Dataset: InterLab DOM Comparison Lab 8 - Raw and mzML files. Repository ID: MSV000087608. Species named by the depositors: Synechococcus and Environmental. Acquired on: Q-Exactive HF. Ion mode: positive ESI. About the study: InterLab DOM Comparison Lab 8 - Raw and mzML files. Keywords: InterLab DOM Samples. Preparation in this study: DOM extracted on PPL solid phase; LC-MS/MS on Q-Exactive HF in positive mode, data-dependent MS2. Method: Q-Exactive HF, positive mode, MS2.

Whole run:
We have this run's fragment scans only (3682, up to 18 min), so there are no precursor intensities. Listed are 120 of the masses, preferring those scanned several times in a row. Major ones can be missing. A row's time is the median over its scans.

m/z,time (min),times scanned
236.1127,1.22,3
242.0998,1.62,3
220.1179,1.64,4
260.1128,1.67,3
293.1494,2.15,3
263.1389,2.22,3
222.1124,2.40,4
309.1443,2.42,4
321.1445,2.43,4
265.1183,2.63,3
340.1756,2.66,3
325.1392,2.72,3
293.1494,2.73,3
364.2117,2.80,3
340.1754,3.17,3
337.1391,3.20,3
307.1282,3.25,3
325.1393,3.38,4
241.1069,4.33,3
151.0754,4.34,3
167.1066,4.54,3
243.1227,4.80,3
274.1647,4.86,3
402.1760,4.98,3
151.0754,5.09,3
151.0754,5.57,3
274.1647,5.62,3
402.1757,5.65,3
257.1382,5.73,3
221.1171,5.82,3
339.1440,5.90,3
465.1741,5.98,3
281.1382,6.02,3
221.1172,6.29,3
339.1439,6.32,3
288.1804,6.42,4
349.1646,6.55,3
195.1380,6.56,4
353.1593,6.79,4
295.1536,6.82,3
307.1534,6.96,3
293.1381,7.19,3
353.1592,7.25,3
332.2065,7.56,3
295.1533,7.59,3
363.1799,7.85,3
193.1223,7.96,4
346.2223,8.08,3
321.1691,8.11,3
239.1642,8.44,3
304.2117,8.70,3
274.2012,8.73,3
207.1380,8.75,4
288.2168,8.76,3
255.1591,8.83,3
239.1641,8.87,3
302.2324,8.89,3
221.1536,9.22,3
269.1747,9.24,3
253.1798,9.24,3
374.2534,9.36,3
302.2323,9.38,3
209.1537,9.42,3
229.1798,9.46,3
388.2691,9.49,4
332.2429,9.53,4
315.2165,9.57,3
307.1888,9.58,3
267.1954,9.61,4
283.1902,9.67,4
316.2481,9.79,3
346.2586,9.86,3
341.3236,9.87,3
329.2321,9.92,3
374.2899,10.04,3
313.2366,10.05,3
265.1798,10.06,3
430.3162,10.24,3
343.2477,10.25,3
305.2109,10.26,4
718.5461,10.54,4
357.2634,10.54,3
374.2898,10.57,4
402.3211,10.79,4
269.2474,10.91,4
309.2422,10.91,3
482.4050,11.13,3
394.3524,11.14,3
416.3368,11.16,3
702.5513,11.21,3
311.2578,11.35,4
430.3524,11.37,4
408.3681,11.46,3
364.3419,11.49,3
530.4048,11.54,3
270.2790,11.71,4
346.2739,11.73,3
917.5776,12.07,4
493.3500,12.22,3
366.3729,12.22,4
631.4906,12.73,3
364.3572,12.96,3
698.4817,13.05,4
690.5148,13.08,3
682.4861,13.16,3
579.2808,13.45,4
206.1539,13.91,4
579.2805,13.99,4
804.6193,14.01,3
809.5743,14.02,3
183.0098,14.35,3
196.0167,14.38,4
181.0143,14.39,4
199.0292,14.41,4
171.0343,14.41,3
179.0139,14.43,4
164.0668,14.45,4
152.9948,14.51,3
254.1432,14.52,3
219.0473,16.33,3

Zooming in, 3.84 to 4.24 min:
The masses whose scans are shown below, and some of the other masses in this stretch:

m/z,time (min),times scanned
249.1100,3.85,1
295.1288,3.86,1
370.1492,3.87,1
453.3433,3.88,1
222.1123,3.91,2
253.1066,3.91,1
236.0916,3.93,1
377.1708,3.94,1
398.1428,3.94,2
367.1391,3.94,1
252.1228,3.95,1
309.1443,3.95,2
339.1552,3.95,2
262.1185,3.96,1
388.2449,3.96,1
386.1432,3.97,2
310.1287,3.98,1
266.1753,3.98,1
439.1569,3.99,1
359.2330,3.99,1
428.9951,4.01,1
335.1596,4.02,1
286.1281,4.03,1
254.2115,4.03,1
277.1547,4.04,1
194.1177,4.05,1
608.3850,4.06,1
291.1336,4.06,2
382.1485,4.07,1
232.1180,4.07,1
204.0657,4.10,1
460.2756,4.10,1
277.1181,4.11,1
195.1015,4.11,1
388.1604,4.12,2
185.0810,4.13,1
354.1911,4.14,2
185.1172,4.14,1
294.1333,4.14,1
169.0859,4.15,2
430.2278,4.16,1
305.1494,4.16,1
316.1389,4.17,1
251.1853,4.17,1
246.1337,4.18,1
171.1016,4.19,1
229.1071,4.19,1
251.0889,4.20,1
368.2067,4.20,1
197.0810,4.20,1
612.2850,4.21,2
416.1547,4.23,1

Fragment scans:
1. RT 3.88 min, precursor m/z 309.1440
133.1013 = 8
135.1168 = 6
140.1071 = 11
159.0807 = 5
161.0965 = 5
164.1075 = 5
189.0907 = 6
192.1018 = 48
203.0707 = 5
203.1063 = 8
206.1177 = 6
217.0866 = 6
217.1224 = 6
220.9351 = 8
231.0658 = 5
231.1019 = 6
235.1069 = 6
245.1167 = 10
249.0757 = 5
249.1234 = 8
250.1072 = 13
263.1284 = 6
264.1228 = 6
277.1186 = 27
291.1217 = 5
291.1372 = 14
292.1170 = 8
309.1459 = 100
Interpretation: Composition C15H21N2O5+; not identified further. A better scan would help confirm this.
Peak assignments:
  309.1459 = C15H21N2O5+ (precursor)
  277.1186 = C14H17N2O4+
  264.1228 = C14H18NO4+
  250.1072 = C13H16NO4+
  249.1234 = C13H17N2O3+
  249.0757 = C13H13O5+
  231.1019 = C14H15O3+
  231.0658 = C13H11O4+
  217.1224 = C14H17O2+
  217.0866 = C13H13O3+
  206.1177 = C12H16NO2+
  203.1063 = C13H15O2+
  203.0707 = C12H11O3+
  192.1018 = C11H14NO2+
  189.0907 = C12H13O2+
  164.1075 = C10H14NO+
  161.0965 = C11H13O+
  159.0807 = C11H11O+
  140.1071 = C8H14NO+
  135.1168 = C10H15+
  133.1013 = C10H13+

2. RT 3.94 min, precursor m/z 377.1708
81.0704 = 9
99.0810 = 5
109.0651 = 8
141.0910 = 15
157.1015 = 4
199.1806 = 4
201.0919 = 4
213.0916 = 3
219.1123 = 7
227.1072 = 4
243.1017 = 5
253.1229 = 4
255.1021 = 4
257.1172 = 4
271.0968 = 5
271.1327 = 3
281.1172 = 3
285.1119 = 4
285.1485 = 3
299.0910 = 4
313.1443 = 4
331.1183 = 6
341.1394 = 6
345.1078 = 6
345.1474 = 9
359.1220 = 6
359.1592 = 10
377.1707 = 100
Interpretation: Low-mass fragments fit 157.1015 C12H13+, 141.0910 C8H13O2+, 109.0651 C7H9O+, 99.0810 C6H11O+, 81.0704 C6H9+. No confident formula. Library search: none.

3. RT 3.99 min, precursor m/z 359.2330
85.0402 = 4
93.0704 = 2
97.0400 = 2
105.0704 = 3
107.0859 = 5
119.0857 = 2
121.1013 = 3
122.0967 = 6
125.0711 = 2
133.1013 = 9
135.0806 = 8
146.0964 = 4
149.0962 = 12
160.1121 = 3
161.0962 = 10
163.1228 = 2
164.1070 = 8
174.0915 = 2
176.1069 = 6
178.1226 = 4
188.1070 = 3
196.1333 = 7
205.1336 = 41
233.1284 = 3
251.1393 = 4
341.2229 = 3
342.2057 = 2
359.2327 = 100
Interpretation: Composition C21H31N2O3+; not identified further.
Peak assignments:
  359.2327 = C21H31N2O3+ (precursor)
  341.2229 = C21H29N2O2+
  251.1393 = C13H19N2O3+
  233.1284 = C13H17N2O2+
  205.1336 = C12H17N2O+
  196.1333 = C11H18NO2+
  188.1070 = C12H14NO+
  178.1226 = C11H16NO+
  176.1069 = C11H14NO+
  174.0915 = C11H12NO+
  164.1070 = C10H14NO+
  163.1228 = C10H15N2+
  161.0962 = C11H13O+
  160.1121 = C11H14N+
  149.0962 = C10H13O+
  146.0964 = C10H12N+
  135.0806 = C9H11O+
  133.1013 = C10H13+
  125.0711 = C6H9N2O+
  122.0967 = C8H12N+
  121.1013 = C9H13+
  119.0857 = C9H11+
  107.0859 = C8H11+
  105.0704 = C8H9+
  97.0400 = C4H5N2O+
  93.0704 = C7H9+
  85.0402 = C3H5N2O+

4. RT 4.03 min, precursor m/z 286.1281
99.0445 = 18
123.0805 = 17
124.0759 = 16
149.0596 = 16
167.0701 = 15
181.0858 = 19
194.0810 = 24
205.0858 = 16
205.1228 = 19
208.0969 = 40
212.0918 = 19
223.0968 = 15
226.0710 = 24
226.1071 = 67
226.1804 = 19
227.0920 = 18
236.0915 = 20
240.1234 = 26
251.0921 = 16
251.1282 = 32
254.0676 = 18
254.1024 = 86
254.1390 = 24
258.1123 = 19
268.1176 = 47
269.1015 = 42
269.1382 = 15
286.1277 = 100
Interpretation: Composition C13H20NO6+; not identified further.
Peak assignments:
  286.1277 = C13H20NO6+ (precursor)
  268.1176 = C13H18NO5+
  254.1024 = C12H16NO5+
  251.0921 = C13H15O5+
  240.1234 = C12H18NO4+
  236.0915 = C12H14NO4+
  227.0920 = C11H15O5+
  226.1071 = C11H16NO4+
  226.0710 = C10H12NO5+
  223.0968 = C12H15O4+
  212.0918 = C10H14NO4+
  208.0969 = C11H14NO3+
  205.0858 = C12H13O3+
  194.0810 = C10H12NO3+
  181.0858 = C10H13O3+
  167.0701 = C9H11O3+
  149.0596 = C9H9O2+
  124.0759 = C7H10NO+
  123.0805 = C8H11O+
  99.0445 = C5H7O2+

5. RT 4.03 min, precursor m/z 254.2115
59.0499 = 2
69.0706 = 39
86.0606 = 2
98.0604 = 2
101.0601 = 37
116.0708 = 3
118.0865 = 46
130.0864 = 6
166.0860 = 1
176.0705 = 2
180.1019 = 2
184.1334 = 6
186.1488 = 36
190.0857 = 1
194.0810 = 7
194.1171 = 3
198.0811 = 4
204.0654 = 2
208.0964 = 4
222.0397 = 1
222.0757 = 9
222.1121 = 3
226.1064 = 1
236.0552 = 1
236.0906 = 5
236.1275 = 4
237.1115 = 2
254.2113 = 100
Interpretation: Composition C15H28NO2+; not identified further.
Peak assignments:
  254.2113 = C15H28NO2+ (precursor)
  186.1488 = C10H20NO2+
  184.1334 = C10H18NO2+
  130.0864 = C6H12NO2+
  118.0865 = C5H12NO2+
  116.0708 = C5H10NO2+
  101.0601 = C5H9O2+
  98.0604 = C5H8NO+
  69.0706 = C5H9+

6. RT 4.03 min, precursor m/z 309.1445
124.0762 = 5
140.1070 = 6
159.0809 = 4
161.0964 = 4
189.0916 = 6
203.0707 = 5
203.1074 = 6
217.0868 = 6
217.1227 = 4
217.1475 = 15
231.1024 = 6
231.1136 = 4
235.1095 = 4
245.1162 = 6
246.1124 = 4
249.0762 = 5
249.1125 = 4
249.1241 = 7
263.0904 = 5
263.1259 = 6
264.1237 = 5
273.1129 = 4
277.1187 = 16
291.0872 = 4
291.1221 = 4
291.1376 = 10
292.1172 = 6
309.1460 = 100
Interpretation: Composition C15H21N2O5+; not identified further.
Peak assignments:
  309.1460 = C15H21N2O5+ (precursor)
  277.1187 = C14H17N2O4+
  264.1237 = C14H18NO4+
  249.1241 = C13H17N2O3+
  249.1125 = C14H17O4+
  249.0762 = C13H13O5+
  246.1124 = C14H16NO3+
  231.1136 = C13H15N2O2+
  231.1024 = C14H15O3+
  217.1475 = C14H19NO+•
  217.1227 = C14H17O2+
  217.0868 = C13H13O3+
  203.1074 = C13H15O2+
  203.0707 = C12H11O3+
  189.0916 = C12H13O2+
  161.0964 = C11H13O+
  159.0809 = C11H11O+
  140.1070 = C8H14NO+
  124.0762 = C7H10NO+

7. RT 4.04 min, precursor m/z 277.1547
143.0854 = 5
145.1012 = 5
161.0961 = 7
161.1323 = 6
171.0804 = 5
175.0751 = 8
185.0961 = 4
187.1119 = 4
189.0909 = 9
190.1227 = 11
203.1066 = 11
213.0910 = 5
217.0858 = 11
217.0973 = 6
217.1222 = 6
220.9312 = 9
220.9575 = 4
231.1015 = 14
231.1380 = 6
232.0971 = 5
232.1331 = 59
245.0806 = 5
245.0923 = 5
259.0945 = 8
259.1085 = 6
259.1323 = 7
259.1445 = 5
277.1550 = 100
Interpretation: Composition C15H21N2O3+; not identified further.
Peak assignments:
  277.1550 = C15H21N2O3+ (precursor)
  259.1445 = C15H19N2O2+
  232.1331 = C14H18NO2+
  232.0971 = C13H14NO3+
  231.1015 = C14H15O3+
  217.1222 = C14H17O2+
  217.0973 = C12H13N2O2+
  217.0858 = C13H13O3+
  213.0910 = C14H13O2+
  203.1066 = C13H15O2+
  190.1227 = C12H16NO+
  189.0909 = C12H13O2+
  187.1119 = C13H15O+
  185.0961 = C13H13O+
  175.0751 = C11H11O2+
  171.0804 = C12H11O+
  161.1323 = C12H17+
  161.0961 = C11H13O+
  145.1012 = C11H13+
  143.0854 = C11H11+

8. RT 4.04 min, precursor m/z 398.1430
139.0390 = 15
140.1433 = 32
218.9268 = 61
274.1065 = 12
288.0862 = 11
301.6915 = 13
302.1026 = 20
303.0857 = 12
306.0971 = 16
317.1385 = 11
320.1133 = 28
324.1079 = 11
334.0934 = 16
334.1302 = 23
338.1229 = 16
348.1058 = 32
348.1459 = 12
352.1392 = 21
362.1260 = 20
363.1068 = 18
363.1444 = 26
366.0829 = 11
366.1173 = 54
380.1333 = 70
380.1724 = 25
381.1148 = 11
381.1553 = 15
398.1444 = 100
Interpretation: Tentative composition C18H24NO9+.

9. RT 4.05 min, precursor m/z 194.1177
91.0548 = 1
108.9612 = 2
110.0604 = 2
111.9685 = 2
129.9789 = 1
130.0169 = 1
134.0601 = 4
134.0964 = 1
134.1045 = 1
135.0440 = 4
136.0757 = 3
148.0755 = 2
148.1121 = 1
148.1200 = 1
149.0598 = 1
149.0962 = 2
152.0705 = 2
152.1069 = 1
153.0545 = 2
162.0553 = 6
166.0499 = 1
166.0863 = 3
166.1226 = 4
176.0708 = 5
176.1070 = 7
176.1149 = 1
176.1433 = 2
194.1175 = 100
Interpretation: Composition C11H16NO2+; not identified further.
Peak assignments:
  194.1175 = C11H16NO2+ (precursor)
  176.1070 = C11H14NO+
  166.1226 = C10H16NO+
  166.0863 = C9H12NO2+
  152.1069 = C9H14NO+
  152.0705 = C8H10NO2+
  149.0962 = C10H13O+
  149.0598 = C9H9O2+
  148.1121 = C10H14N+
  148.0755 = C9H10NO+
  136.0757 = C8H10NO+
  135.0440 = C8H7O2+
  134.0964 = C9H12N+
  134.0601 = C8H8NO+
  110.0604 = C6H8NO+
  91.0548 = C7H7+

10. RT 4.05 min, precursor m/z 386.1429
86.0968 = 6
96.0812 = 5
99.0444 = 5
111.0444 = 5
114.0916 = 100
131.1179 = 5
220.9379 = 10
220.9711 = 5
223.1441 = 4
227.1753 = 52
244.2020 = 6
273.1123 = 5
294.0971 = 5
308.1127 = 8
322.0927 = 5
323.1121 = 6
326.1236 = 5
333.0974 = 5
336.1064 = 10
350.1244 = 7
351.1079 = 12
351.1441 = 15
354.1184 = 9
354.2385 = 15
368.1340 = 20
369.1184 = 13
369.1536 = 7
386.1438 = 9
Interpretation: Tentative composition C17H29BrN3O2+.
Peak assignments:
  386.1438 = C17H29BrN3O2+ (precursor)
  369.1184 = C17H26BrN2O2+
  368.1340 = C17H27BrN3O+
  354.1184 = C16H25BrN3O+
  351.1079 = C17H24BrN2O+
  350.1244 = C17H25BrN3+
  333.0974 = C17H22BrN2+
  326.1236 = C15H25BrN3+
  323.1121 = C16H24BrN2+
  322.0927 = C15H21BrN3+
  244.2020 = C12H26N3O2+
  227.1753 = C12H23N2O2+
  223.1441 = C12H19N2O2+
  131.1179 = C6H15N2O+
  114.0916 = C6H12NO+
  111.0444 = C6H7O2+
  99.0444 = C5H7O2+
  96.0812 = C6H10N+
  86.0968 = C5H12N+

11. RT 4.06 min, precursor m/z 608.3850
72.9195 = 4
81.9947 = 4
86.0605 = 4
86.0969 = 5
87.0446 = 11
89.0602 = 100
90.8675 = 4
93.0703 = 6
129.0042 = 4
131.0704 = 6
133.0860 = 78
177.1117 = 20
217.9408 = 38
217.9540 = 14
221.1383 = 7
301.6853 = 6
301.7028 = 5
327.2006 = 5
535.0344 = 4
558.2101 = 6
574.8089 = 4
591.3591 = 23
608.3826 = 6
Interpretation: [M+NH4]+ of C26H54O14: HO-PEG13-OH, OCCOCCOCCOCCOCCOCCOCCOCCOCCOCCOCCOCCOCCO.
Candidates for C26H54O14 [M+NH4]+, with the chance of each:
  HO-PEG13-OH, OCCOCCOCCOCCOCCOCCOCCOCCOCCOCCOCCOCCOCCO 0.92
  none of these 0.08
Peak assignments:
  608.3826 = C26H58NO14+ (precursor)
  591.3591 = C26H55O14+
  221.1383 = C10H21O5+ (*CCOCCOCCOCCOCCO)
  177.1117 = C8H17O4+ (*CCOCCOCCOCCO)
  133.0860 = C6H13O3+ (*CCOCCOCCO)
  131.0704 = C6H11O3+
  93.0703 = C7H9+
  89.0602 = C4H9O2+ (*CCOCCO)
  87.0446 = C4H7O2+

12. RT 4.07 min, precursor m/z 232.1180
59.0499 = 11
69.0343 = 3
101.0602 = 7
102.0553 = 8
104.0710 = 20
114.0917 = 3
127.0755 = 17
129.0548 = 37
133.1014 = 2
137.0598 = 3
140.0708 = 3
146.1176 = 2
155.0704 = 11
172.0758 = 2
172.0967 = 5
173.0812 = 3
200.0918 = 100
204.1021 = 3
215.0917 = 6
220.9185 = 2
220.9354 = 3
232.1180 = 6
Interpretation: Ion C10H18NO5+, likely [M+H]+ of C10H17NO5; structure open. Class: Carboxylic acids and derivatives.
Peak assignments:
  232.1180 = C10H18NO5+ (precursor)
  215.0917 = C10H15O5+
  200.0918 = C9H14NO4+
  172.0967 = C8H14NO3+
  155.0704 = C8H11O3+
  129.0548 = C6H9O3+
  127.0755 = C7H11O2+
  104.0710 = C4H10NO2+
  102.0553 = C4H8NO2+
  101.0602 = C5H9O2+
  59.0499 = C3H7O+

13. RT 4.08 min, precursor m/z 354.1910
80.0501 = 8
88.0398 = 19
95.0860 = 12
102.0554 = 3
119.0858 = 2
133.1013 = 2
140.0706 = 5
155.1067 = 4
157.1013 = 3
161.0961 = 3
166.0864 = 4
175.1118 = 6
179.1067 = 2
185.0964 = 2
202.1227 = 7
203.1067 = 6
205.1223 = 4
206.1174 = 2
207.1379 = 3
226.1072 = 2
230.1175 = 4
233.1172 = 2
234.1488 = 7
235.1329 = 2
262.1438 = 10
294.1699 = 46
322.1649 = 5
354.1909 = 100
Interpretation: Ion C18H28NO6+, likely [M+H]+ of C18H27NO6; structure open.
Candidates for C18H27NO6 [M+H]+, with the chance of each:
  COC(=O)CC1C(C(C)=CC=CC(C)C(=O)OC)CNC1C(=O)OC (in silico) 0.14
  none of these 0.86
Peak assignments:
  354.1909 = C18H28NO6+ (precursor)
  322.1649 = C17H24NO5+
  294.1699 = C16H24NO4+
  262.1438 = C15H20NO3+
  235.1329 = C14H19O3+
  234.1488 = C14H20NO2+
  233.1172 = C14H17O3+
  207.1379 = C13H19O2+
  206.1174 = C12H16NO2+
  205.1223 = C13H17O2+
  203.1067 = C13H15O2+
  202.1227 = C13H16NO+
  175.1118 = C12H15O+
  166.0864 = C9H12NO2+
  161.0961 = C11H13O+
  157.1013 = C12H13+
  155.1067 = C9H15O2+
  140.0706 = C7H10NO2+
  119.0858 = C9H11+
  102.0554 = C4H8NO2+
  95.0860 = C7H11+
  88.0398 = C3H6NO2+
  80.0501 = C5H6N+

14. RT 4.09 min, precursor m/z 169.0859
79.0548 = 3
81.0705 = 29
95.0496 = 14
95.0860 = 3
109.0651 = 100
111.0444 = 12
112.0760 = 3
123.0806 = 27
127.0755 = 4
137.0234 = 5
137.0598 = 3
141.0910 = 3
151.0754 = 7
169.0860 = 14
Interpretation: Level 3: related to the [M+H-H2O]+ ion of Vanylglycol, COc1cc(C(O)CO)ccc1O, with +H2 (+2.0157 Da). Ion formula C9H13O3+. The link is tentative.
Peak assignments:
  169.0860 = C9H13O3+ (precursor)
  151.0754 = C9H11O2+
  137.0598 = C8H9O2+
  127.0755 = C7H11O2+
  123.0806 = C8H11O+
  111.0444 = C6H7O2+
  109.0651 = C7H9O+
  95.0496 = C6H7O+
  81.0705 = C6H9+
  79.0548 = C6H7+

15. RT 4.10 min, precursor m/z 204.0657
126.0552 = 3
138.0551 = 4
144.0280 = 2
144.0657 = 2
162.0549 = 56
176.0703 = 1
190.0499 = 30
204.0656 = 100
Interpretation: Ion C11H10NO3+, likely [M+H]+ of C11H9NO3; structure open.
Candidates for C11H9NO3 [M+H]+, with the chance of each:
  methyl 4-oxo-1H-quinoline-2-carboxylate, COC(=O)c1cc(=O)c2ccccc2[nH]1 0.25
  none of these 0.75
Peak assignments:
  204.0656 = C11H10NO3+ (precursor)
  190.0499 = C10H8NO3+
  162.0549 = C9H8NO2+
  138.0551 = C7H8NO2+

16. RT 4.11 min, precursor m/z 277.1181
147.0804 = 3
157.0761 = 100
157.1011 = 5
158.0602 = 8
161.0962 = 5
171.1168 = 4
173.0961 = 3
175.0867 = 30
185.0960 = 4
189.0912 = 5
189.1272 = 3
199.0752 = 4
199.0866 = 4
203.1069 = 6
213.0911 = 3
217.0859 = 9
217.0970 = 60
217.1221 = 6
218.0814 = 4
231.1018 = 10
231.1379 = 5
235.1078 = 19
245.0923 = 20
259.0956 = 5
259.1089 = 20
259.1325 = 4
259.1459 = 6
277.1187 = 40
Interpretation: Ion C14H17N2O4+, likely [M+H]+ of C14H16N2O4; structure open.
Peak assignments:
  277.1187 = C14H17N2O4+ (precursor)
  259.1089 = C14H15N2O3+
  245.0923 = C13H13N2O3+
  235.1078 = C12H15N2O3+
  217.0970 = C12H13N2O2+
  217.0859 = C13H13O3+
  203.1069 = C13H15O2+
  199.0752 = C13H11O2+
  189.0912 = C12H13O2+
  185.0960 = C13H13O+
  175.0867 = C10H11N2O+
  161.0962 = C11H13O+
  158.0602 = C10H8NO+
  157.1011 = C12H13+
  157.0761 = C10H9N2+

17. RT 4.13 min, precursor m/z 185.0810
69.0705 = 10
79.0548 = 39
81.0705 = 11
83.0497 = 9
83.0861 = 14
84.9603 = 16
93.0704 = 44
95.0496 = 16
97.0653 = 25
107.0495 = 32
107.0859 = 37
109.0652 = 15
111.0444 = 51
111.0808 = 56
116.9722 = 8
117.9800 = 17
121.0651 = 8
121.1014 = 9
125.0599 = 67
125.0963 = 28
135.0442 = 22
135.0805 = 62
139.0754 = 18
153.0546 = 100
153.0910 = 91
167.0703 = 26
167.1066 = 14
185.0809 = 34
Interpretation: Composition C9H13O4+; not identified further.
Peak assignments:
  185.0809 = C9H13O4+ (precursor)
  167.0703 = C9H11O3+
  153.0546 = C8H9O3+
  139.0754 = C8H11O2+
  135.0442 = C8H7O2+
  125.0599 = C7H9O2+
  121.0651 = C8H9O+
  111.0808 = C7H11O+
  111.0444 = C6H7O2+
  109.0652 = C7H9O+
  107.0859 = C8H11+
  107.0495 = C7H7O+
  97.0653 = C6H9O+
  95.0496 = C6H7O+
  93.0704 = C7H9+
  83.0861 = C6H11+
  83.0497 = C5H7O+
  81.0705 = C6H9+
  79.0548 = C6H7+
  69.0705 = C5H9+

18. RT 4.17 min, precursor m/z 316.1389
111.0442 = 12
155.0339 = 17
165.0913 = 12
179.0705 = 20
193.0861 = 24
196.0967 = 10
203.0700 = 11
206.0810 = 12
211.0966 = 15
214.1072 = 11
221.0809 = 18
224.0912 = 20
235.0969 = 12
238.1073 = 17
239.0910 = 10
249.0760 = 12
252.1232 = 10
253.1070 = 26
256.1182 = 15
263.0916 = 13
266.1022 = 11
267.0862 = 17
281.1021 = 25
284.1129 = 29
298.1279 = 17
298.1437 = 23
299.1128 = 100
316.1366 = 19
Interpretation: Composition C14H22NO7+; not identified further.
Peak assignments:
  316.1366 = C14H22NO7+ (precursor)
  299.1128 = C14H19O7+
  284.1129 = C13H18NO6+
  281.1021 = C14H17O6+
  267.0862 = C13H15O6+
  266.1022 = C13H16NO5+
  263.0916 = C14H15O5+
  256.1182 = C12H18NO5+
  253.1070 = C13H17O5+
  252.1232 = C13H18NO4+
  249.0760 = C13H13O5+
  239.0910 = C12H15O5+
  238.1073 = C12H16NO4+
  235.0969 = C13H15O4+
  224.0912 = C11H14NO4+
  221.0809 = C12H13O4+
  214.1072 = C10H16NO4+
  211.0966 = C11H15O4+
  206.0810 = C11H12NO3+
  203.0700 = C12H11O3+
  196.0967 = C10H14NO3+
  193.0861 = C11H13O3+
  179.0705 = C10H11O3+
  165.0913 = C10H13O2+
  155.0339 = C7H7O4+
  111.0442 = C6H7O2+

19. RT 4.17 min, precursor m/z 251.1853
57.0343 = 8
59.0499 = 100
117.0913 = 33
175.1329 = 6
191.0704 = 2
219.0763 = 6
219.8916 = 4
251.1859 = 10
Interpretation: Ion C12H27O5+, likely [M+H]+ of C12H26O5; structure open. Class: Organooxygen compounds.
Candidates for C12H26O5 [M+H]+, with the chance of each:
  Tetrapropylene glycol, CC(O)COC(C)COC(C)COC(C)CO 0.26
  CC(O)COCC(C)OC(C)COCC(C)O 0.11
  none of these 0.63
Peak assignments:
  251.1859 = C12H27O5+ (precursor)
  175.1329 = C9H19O3+
  117.0913 = C6H13O2+
  59.0499 = C3H7O+
  57.0343 = C3H5O+

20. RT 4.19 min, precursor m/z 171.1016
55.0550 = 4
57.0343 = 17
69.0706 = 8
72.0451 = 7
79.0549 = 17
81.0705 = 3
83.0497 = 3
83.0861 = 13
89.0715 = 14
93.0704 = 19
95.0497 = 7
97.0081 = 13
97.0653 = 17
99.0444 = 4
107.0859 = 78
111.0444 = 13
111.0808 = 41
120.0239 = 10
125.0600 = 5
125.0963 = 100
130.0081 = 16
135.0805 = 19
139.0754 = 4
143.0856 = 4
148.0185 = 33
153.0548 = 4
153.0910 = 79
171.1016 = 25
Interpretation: Ion C9H15O3+, likely [M+H]+ of C9H14O3; structure open.
Peak assignments:
  171.1016 = C9H15O3+ (precursor)
  153.0910 = C9H13O2+
  139.0754 = C8H11O2+
  135.0805 = C9H11O+
  125.0963 = C8H13O+
  125.0600 = C7H9O2+
  111.0808 = C7H11O+
  111.0444 = C6H7O2+
  107.0859 = C8H11+
  97.0653 = C6H9O+
  95.0497 = C6H7O+
  93.0704 = C7H9+
  83.0861 = C6H11+
  79.0549 = C6H7+
  69.0706 = C5H9+
  57.0343 = C3H5O+
  55.0550 = C4H7+

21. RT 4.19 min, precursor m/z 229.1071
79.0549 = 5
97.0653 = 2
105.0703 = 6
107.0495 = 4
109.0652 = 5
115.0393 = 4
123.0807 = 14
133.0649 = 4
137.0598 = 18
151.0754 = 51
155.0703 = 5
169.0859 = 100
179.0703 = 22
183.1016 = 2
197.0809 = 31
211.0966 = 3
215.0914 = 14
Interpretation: Ion C11H17O5+, likely [M+H]+ of C11H16O5; structure open.
Peak assignments:
  215.0914 = C10H15O5+
  197.0809 = C10H13O4+
  179.0703 = C10H11O3+
  169.0859 = C9H13O3+
  155.0703 = C8H11O3+
  151.0754 = C9H11O2+
  137.0598 = C8H9O2+
  123.0807 = C8H11O+
  115.0393 = C5H7O3+
  109.0652 = C7H9O+
  107.0495 = C7H7O+
  105.0703 = C8H9+
  79.0549 = C6H7+

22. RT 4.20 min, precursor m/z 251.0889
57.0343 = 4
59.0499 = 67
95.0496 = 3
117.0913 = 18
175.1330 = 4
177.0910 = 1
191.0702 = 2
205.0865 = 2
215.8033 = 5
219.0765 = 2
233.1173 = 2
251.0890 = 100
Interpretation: Appears at about the same time as scan 21, and the two masses fit one molecule, C11H16O5, as [M+H]+ there and [M+Na]+ here. So this ion is probably C11H16NaO5+.
Peak assignments:
  251.0890 = C11H16NaO5+ (precursor)
  117.0913 = C6H13O2+
  59.0499 = C3H7O+
  57.0343 = C3H5O+

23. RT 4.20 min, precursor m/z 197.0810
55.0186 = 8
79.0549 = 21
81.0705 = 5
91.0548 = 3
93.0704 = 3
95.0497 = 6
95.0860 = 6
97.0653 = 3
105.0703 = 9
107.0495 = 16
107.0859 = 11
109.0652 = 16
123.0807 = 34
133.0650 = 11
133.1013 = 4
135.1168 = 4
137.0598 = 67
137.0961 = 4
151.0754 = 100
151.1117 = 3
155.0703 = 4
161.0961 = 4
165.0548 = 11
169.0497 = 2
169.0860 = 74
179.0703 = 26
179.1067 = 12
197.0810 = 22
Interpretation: Composition C10H13O4+; not identified further.
Peak assignments:
  197.0810 = C10H13O4+ (precursor)
  179.0703 = C10H11O3+
  169.0860 = C9H13O3+
  165.0548 = C9H9O3+
  151.0754 = C9H11O2+
  137.0598 = C8H9O2+
  133.0650 = C9H9O+
  123.0807 = C8H11O+
  109.0652 = C7H9O+
  107.0859 = C8H11+
  107.0495 = C7H7O+
  105.0703 = C8H9+
  95.0860 = C7H11+
  95.0497 = C6H7O+
  81.0705 = C6H9+
  79.0549 = C6H7+
  55.0186 = C3H3O+

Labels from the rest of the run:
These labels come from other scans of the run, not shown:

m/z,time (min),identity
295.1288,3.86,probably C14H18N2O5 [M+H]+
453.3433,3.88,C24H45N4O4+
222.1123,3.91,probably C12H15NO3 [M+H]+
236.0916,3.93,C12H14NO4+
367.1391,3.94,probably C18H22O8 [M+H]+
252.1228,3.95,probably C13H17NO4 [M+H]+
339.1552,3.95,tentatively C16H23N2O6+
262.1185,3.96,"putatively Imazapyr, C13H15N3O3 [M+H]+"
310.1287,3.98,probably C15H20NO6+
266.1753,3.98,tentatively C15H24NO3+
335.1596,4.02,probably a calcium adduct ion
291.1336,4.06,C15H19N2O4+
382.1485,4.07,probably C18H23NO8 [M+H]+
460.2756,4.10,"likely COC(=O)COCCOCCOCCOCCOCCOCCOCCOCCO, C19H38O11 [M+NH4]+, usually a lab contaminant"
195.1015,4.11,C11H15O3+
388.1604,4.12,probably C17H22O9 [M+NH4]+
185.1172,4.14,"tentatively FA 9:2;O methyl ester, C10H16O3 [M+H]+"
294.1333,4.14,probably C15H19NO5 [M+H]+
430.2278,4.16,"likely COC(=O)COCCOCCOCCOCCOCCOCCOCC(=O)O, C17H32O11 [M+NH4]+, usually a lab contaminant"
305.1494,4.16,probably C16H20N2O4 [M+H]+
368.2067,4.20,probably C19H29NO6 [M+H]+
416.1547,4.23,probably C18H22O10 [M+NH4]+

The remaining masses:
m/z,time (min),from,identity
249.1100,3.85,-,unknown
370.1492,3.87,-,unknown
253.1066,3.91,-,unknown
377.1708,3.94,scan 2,unknown
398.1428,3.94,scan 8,tentatively C18H24NO9+
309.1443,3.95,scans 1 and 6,probably C15H21N2O5+
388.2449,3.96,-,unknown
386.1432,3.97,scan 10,tentatively C17H29BrN3O2+
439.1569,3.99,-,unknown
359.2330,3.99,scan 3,C21H31N2O3+
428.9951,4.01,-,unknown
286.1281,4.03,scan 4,C13H20NO6+
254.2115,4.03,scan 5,C15H28NO2+
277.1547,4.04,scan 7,C15H21N2O3+
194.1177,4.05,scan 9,C11H16NO2+
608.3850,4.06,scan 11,"HO-PEG13-OH, C26H54O14 [M+NH4]+, usually a lab contaminant"
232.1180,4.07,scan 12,probably C10H17NO5 [M+H]+
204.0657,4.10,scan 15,probably C11H9NO3 [M+H]+
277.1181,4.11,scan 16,probably C14H16N2O4 [M+H]+
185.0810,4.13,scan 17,C9H13O4+
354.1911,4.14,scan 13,probably C18H27NO6 [M+H]+
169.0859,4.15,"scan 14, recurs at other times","C9H13O3+ (perhaps background, or a peak's tail)"
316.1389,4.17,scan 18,C14H22NO7+
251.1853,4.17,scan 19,probably C12H26O5 [M+H]+
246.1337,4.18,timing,probably [M+NH4]+ of the molecule that gives 229.1071 (C11H16O5)
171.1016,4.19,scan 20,probably C9H14O3 [M+H]+
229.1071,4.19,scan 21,probably C11H16O5 [M+H]+
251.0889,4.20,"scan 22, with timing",probably [M+Na]+ of the molecule that gives 229.1071 (C11H16O5)
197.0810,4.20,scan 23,C10H13O4+
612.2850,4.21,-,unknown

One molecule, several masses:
- At 4.19 min, 3 masses probably come from one molecule, C11H16O5: 229.1071 [M+H]+, 251.0889 [M+Na]+ and 246.1337 [M+NH4]+.